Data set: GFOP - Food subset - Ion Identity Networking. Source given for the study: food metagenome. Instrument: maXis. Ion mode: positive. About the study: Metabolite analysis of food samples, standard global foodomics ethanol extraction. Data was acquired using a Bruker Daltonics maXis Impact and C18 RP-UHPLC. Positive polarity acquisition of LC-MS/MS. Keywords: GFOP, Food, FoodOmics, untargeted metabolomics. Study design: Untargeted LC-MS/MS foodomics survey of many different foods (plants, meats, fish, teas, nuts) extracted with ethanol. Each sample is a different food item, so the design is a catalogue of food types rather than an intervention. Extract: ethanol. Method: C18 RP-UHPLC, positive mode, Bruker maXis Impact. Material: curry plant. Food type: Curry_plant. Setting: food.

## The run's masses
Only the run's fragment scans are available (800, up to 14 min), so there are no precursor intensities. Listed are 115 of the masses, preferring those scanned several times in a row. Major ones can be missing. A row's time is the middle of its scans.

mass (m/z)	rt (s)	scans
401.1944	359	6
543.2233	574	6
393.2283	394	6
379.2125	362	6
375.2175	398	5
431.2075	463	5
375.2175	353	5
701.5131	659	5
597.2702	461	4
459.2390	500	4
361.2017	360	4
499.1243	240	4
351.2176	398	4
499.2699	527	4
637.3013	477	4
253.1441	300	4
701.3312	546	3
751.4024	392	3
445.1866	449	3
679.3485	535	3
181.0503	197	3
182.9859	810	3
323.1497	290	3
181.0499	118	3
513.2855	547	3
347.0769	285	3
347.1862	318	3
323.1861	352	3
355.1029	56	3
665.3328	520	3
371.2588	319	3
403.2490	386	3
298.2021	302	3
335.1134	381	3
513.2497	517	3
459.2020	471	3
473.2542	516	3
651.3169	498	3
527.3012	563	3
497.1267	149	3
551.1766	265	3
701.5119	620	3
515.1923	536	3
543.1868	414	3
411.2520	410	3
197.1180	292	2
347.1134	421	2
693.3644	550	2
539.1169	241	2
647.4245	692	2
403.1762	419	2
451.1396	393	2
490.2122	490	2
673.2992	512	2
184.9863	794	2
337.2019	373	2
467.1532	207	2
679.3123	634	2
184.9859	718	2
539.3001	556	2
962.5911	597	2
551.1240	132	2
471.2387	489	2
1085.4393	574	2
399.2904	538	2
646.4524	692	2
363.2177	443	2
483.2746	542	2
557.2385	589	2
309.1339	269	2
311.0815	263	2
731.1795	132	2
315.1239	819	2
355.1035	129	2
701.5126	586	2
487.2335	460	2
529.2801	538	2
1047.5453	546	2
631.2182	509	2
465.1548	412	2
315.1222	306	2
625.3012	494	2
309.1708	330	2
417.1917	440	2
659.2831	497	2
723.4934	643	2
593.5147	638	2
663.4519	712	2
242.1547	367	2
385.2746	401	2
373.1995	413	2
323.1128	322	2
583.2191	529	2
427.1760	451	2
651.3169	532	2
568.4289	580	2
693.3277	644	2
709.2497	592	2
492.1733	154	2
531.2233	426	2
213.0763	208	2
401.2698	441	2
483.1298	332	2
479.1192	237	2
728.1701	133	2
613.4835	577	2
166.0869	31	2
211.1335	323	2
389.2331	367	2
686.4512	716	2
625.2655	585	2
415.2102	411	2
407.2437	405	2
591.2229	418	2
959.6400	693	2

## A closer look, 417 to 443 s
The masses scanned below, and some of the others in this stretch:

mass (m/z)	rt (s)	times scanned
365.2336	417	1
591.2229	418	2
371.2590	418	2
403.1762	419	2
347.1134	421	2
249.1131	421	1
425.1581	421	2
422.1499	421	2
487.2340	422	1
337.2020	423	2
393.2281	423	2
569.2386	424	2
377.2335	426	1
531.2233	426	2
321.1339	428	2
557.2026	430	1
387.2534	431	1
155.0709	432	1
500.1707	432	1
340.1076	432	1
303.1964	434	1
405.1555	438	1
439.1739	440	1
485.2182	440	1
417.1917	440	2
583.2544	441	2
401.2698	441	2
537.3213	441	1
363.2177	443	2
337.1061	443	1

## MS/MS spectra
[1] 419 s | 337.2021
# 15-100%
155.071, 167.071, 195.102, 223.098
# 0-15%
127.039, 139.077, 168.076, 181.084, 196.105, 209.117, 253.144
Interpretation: C19H29O5+; most likely C19H28O5 as [M+H]+. No structure assigned.
Peak assignments: 139.077 C8H11O2+ | 195.102 C11H15O3+ | 223.098 C12H15O4+ | 253.144 C14H21O4+ loss of C5H8O

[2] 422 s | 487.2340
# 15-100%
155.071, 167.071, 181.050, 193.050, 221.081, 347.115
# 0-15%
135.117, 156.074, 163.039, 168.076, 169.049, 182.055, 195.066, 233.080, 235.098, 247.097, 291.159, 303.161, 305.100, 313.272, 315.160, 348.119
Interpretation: C27H35O8+; most likely C27H34O8 as [M+H]+. No structure assigned.
Peak assignments: 135.117 C10H15+ | 163.039 C9H7O3+ | 169.049 C8H9O4+ | 181.050 C9H9O4+ | 193.050 C10H9O4+ | 195.066 C10H11O4+ | 221.081 C12H13O4+ | 235.098 C13H15O4+ | 247.097 C14H15O4+ | 291.159 C17H23O4+ | 303.161 C18H23O4+ | 315.160 C19H23O4+ | 347.115 C18H19O7+

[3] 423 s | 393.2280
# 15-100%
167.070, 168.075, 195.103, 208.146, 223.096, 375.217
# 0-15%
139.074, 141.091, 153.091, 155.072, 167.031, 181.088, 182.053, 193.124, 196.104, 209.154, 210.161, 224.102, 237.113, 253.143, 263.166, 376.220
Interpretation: C22H33O6+; most likely C22H32O6 as [M+H]+. No structure assigned.
Peak assignments: 141.091 C8H13O2+ | 195.103 C11H15O3+ | 208.146 C13H20O2+• | 209.154 C13H21O2+ | 223.096 C12H15O4+ | 237.113 C13H17O4+ | 253.143 C14H21O4+ | 375.217 C22H31O5+ loss of H2O

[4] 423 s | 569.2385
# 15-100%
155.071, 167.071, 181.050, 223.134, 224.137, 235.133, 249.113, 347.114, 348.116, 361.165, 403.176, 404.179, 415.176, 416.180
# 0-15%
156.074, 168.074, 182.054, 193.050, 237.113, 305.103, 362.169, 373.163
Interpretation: C31H37O10+; most likely C31H36O10 as [M+H]+. No structure assigned. Likely class: Organooxygen compounds.
Peak assignments: 181.050 C9H9O4+ | 193.050 C10H9O4+ | 223.134 C13H19O3+ | 235.133 C14H19O3+ | 237.113 C13H17O4+ | 249.113 C14H17O4+ | 305.103 C16H17O6+ | 347.114 C18H19O7+ | 361.165 C20H25O6+ | 373.163 C21H25O6+ | 403.176 C22H27O7+ | 415.176 C23H27O7+

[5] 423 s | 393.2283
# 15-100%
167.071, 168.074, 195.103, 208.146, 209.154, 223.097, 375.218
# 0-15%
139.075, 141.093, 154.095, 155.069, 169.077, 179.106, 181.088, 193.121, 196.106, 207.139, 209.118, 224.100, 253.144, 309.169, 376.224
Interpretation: C22H33O6+; most likely C22H32O6 as [M+H]+. No structure assigned.
Peak assignments: 195.103 C11H15O3+ | 208.146 C13H20O2+• | 209.118 C12H17O3+ | 209.154 C13H21O2+ | 223.097 C12H15O4+ | 253.144 C14H21O4+ | 375.218 C22H31O5+ loss of H2O

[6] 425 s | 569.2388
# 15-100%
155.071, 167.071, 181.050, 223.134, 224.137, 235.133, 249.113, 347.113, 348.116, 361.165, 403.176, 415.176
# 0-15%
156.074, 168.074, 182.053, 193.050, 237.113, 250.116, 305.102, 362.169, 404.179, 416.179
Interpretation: C31H37O10+; most likely C31H36O10 as [M+H]+. No structure assigned. Likely class: Organooxygen compounds.
Peak assignments: 181.050 C9H9O4+ | 193.050 C10H9O4+ | 223.134 C13H19O3+ | 235.133 C14H19O3+ | 237.113 C13H17O4+ | 249.113 C14H17O4+ | 305.102 C16H17O6+ | 347.113 C18H19O7+ | 361.165 C20H25O6+ | 403.176 C22H27O7+ | 415.176 C23H27O7+

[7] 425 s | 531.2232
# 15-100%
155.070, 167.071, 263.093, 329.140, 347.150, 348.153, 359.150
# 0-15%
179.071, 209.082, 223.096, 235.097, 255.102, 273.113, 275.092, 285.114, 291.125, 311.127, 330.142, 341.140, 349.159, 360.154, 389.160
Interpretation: The ion is C28H35O10+.
Peak assignments: 223.096 C12H15O4+ | 235.097 C13H15O4+ | 255.102 C16H15O3+ | 263.093 C14H15O5+ | 273.113 C16H17O4+ | 275.092 C15H15O5+ | 285.114 C17H17O4+ | 329.140 C19H21O5+ | 341.140 C20H21O5+ | 347.150 C19H23O6+ | 349.159 C26H21O+ | 359.150 C20H23O6+

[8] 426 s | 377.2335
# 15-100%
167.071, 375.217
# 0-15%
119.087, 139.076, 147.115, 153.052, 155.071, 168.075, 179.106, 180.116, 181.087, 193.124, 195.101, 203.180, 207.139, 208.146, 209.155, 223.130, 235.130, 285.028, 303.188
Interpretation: The ion is C22H33O5+.
Peak assignments: 139.076 C8H11O2+ | 203.180 C15H23+ | 207.139 C13H19O2+ | 208.146 C13H20O2+• | 209.155 C13H21O2+

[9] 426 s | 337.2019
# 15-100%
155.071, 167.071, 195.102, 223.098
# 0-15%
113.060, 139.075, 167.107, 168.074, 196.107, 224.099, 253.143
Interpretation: C19H29O5+; most likely C19H28O5 as [M+H]+. No structure assigned.
Peak assignments: 195.102 C11H15O3+ | 223.098 C12H15O4+ | 253.143 C14H21O4+ loss of C5H8O

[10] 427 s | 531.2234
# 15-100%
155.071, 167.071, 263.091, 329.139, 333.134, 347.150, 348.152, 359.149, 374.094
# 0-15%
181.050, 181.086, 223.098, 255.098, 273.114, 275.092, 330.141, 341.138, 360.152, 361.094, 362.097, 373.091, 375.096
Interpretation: The ion is C28H35O10+.
Peak assignments: 181.050 C9H9O4+ | 181.086 C10H13O3+ | 263.091 C14H15O5+ | 273.114 C16H17O4+ | 275.092 C15H15O5+ | 329.139 C19H21O5+ | 333.134 C18H21O6+ | 341.138 C20H21O5+ | 347.150 C19H23O6+ | 359.149 C20H23O6+ | 361.094 C18H17O8+ | 373.091 C19H17O8+

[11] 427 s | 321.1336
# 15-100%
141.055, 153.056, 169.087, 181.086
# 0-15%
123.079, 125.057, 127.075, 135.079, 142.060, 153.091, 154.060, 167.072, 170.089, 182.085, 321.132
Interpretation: C17H21O6+; most likely C17H20O6 as [M+H]+. No structure assigned.
Chance of each structure for C17H20O6 [M+H]+: 4-[3-(4-hydroxy-2-methoxyphenoxy)propoxy]-3-methoxyphenol, COc1cc(O)ccc1OCCCOc1ccc(O)cc1OC: 0.11 | Bussealin A, COc1ccc(CCCc2cc(O)c(OC)c(O)c2)c(O)c1O: 0.03 | other: 0.86
Peak assignments: 127.075 C7H11O2+ | 141.055 C7H9O3+ | 153.056 C8H9O3+ | 169.087 C9H13O3+ | 181.086 C10H13O3+ | 321.132 C17H21O6+ precursor

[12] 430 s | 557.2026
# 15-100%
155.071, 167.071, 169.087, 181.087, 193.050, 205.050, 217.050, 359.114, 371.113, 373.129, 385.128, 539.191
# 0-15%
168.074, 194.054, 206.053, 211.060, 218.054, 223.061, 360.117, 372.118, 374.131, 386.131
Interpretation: Tentative composition C29H33O11+.
Peak assignments: 169.087 C9H13O3+ | 181.087 C10H13O3+ | 193.050 C10H9O4+ | 205.050 C11H9O4+ | 211.060 C10H11O5+ | 217.050 C12H9O4+ | 223.061 C11H11O5+ | 359.114 C19H19O7+ | 371.113 C20H19O7+ | 373.129 C20H21O7+ | 385.128 C21H21O7+ | 539.191 C29H31O10+ loss of H2O

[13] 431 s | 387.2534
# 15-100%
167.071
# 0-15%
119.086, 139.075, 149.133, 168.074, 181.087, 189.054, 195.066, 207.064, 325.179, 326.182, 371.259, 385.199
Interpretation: Tentative composition C24H35O4+.
Peak assignments: 139.075 C8H11O2+ | 195.066 C10H11O4+ | 325.179 C21H25O3+

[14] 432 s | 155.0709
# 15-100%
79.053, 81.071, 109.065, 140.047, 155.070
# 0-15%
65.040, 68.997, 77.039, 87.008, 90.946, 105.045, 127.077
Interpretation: The ion is C8H11O3+.
Peak assignments: 68.997 C3HO2+ loss of C5H10O | 77.039 C6H5+ loss of C2H6O3 | 79.053 C6H7+ loss of C2H4O3 | 81.071 C6H9+ loss of C2H2O3 | 87.008 C3H3O3+ loss of C5H8 | 109.065 C7H9O+ loss of CH2O2 | 127.077 C7H11O2+ loss of CO | 140.047 C7H8O3+•

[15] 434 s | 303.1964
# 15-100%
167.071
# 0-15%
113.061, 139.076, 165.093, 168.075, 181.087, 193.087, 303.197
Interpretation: Tentative composition C19H27O3+.
Peak assignments: 139.076 C8H11O2+ | 193.087 C11H13O3+ | 303.197 C19H27O3+ precursor

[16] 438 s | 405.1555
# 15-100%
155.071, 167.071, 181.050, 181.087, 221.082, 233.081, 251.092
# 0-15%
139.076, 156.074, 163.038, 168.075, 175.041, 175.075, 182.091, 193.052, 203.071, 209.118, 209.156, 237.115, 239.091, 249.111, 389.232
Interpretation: C21H25O8+; most likely C21H24O8 as [M+H]+. No structure assigned.
Peak assignments: 139.076 C8H11O2+ | 175.075 C11H11O2+ | 181.050 C9H9O4+ | 181.087 C10H13O3+ | 203.071 C12H11O3+ | 209.118 C12H17O3+ | 221.082 C12H13O4+ | 233.081 C13H13O4+ | 239.091 C12H15O5+ | 251.092 C13H15O5+

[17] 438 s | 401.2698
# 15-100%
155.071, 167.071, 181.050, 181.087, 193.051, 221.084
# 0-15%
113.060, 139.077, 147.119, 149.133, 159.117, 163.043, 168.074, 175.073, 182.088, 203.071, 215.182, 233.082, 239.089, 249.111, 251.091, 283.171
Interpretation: C25H37O4+; most likely C25H36O4 as [M+H]+. No structure assigned.
Chance of each structure for C25H36O4 [M+H]+: Actinopyrone A, CC=C(C)C(O)C(C)C=C(C)C=CCC(C)=CCc1oc(OC)c(C)c(=O)c1C: 0.38 | CCC(O)C(C)C=C(C)C1C(C)=CC2(C)C1C2(C)c1oc(OC)c(C)c(=O)c1C (in silico): 0.04 | CC=C(C)C(O)C(C)C=C(C)C=CCC(C)=CCc1oc(O)c(CC)c(=O)c1C: 0.03 | other: 0.55
Peak assignments: 113.060 C6H9O2+ | 139.077 C8H11O2+ | 149.133 C11H17+ | 159.117 C12H15+ | 181.050 C9H9O4+ | 181.087 C10H13O3+ | 193.051 C10H9O4+ | 203.071 C12H11O3+ | 233.082 C13H13O4+ | 249.111 C14H17O4+ | 283.171 C19H23O2+

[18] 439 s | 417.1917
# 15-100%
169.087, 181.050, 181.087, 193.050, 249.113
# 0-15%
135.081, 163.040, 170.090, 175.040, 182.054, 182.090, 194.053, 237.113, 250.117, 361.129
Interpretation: The ion is C23H29O7+. Likely class: Organooxygen compounds.
Peak assignments: 163.040 C9H7O3+ | 169.087 C9H13O3+ | 175.040 C10H7O3+ | 181.050 C9H9O4+ | 181.087 C10H13O3+ | 193.050 C10H9O4+ | 237.113 C13H17O4+ | 249.113 C14H17O4+ | 361.129 C19H21O7+ loss of C4H8

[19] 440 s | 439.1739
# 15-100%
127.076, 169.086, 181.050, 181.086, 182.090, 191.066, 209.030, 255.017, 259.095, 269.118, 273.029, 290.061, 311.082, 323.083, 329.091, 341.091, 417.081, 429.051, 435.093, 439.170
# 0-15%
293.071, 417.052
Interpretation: The ion is C23H28NaO7+. Another ion of the same compound would help confirm this.

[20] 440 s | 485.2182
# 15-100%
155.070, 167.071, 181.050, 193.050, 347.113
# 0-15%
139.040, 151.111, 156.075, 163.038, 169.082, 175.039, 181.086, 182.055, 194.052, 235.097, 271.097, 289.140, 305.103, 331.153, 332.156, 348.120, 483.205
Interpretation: C27H33O8+; most likely C27H32O8 as [M+H]+. No structure assigned.
Chance of each structure for C27H32O8 [M+H]+: C=C(C)C(=O)CCC(C)=CCc1c(O)c(Cc2c(O)c(C)c(CC)oc2=O)c(O)c(C(C)=O)c1O (in silico): 0.12 | other: 0.88
Peak assignments: 181.050 C9H9O4+ | 193.050 C10H9O4+ | 305.103 C16H17O6+ | 331.153 C19H23O5+ | 347.113 C18H19O7+

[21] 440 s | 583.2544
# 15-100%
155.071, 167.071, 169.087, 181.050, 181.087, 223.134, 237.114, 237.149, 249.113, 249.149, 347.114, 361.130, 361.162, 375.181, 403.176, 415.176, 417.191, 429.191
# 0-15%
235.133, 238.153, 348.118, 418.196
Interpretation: C32H39O10+; most likely C32H38O10 as [M+H]+. No structure assigned. Likely class: Organooxygen compounds.
Peak assignments: 169.087 C9H13O3+ | 181.050 C9H9O4+ | 181.087 C10H13O3+ | 223.134 C13H19O3+ | 235.133 C14H19O3+ | 237.149 C14H21O3+ | 249.113 C14H17O4+ | 249.149 C15H21O3+ | 347.114 C18H19O7+ | 361.130 C19H21O7+ | 375.181 C21H27O6+ | 403.176 C22H27O7+ | 415.176 C23H27O7+ | 417.191 C23H29O7+ | 429.191 C24H29O7+

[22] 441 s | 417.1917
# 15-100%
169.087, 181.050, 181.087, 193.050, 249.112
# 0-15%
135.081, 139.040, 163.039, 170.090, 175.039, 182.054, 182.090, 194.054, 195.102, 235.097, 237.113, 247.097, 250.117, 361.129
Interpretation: The ion is C23H29O7+. Likely class: Organooxygen compounds.
Peak assignments: 163.039 C9H7O3+ | 169.087 C9H13O3+ | 175.039 C10H7O3+ | 181.050 C9H9O4+ | 181.087 C10H13O3+ | 193.050 C10H9O4+ | 235.097 C13H15O4+ | 237.113 C13H17O4+ | 247.097 C14H15O4+ | 249.112 C14H17O4+ | 361.129 C19H21O7+ loss of C4H8

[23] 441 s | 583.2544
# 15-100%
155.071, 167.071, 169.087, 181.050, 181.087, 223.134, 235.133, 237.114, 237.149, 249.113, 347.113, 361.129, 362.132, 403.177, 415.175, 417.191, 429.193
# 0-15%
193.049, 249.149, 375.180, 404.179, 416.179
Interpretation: C32H39O10+; most likely C32H38O10 as [M+H]+. No structure assigned. Likely class: Organooxygen compounds.
Peak assignments: 169.087 C9H13O3+ | 181.050 C9H9O4+ | 181.087 C10H13O3+ | 193.049 C10H9O4+ | 223.134 C13H19O3+ | 235.133 C14H19O3+ | 237.114 C13H17O4+ | 237.149 C14H21O3+ | 249.113 C14H17O4+ | 249.149 C15H21O3+ | 347.113 C18H19O7+ | 361.129 C19H21O7+ | 375.180 C21H27O6+ | 403.177 C22H27O7+ | 415.175 C23H27O7+ | 417.191 C23H29O7+ | 429.193 C24H29O7+

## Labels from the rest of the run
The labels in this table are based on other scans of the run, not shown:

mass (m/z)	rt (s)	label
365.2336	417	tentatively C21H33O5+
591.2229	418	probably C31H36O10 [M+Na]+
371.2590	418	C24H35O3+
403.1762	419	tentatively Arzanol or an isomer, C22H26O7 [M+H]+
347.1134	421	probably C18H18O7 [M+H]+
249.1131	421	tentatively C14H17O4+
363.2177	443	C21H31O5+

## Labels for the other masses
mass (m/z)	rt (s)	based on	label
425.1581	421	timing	probably [M+Na]+ of the molecule that gives 403.1762 (tentatively Arzanol or an isomer)
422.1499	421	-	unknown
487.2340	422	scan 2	probably C27H34O8 [M+H]+
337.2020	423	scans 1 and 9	probably C19H28O5 [M+H]+
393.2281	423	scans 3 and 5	probably C22H32O6 [M+H]+
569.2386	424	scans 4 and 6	probably C31H36O10 [M+H]+
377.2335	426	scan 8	C22H33O5+
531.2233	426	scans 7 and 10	C28H35O10+
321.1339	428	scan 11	probably C17H20O6 [M+H]+
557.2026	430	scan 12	tentatively C29H33O11+
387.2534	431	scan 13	tentatively C24H35O4+
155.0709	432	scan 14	C8H11O3+
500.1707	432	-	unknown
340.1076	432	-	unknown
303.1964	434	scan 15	tentatively C19H27O3+
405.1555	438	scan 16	probably C21H24O8 [M+H]+
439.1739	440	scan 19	probably C23H28NaO7+
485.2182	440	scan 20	probably C27H32O8 [M+H]+
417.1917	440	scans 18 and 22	C23H29O7+
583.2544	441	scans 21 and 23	probably C32H38O10 [M+H]+
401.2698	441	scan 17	probably C25H36O4 [M+H]+
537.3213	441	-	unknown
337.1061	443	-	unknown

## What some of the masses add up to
- At 419 s, 2 masses probably come from one molecule, tentatively Arzanol or an isomer (C22H26O7): 403.1762 [M+H]+ and 425.1581 [M+Na]+.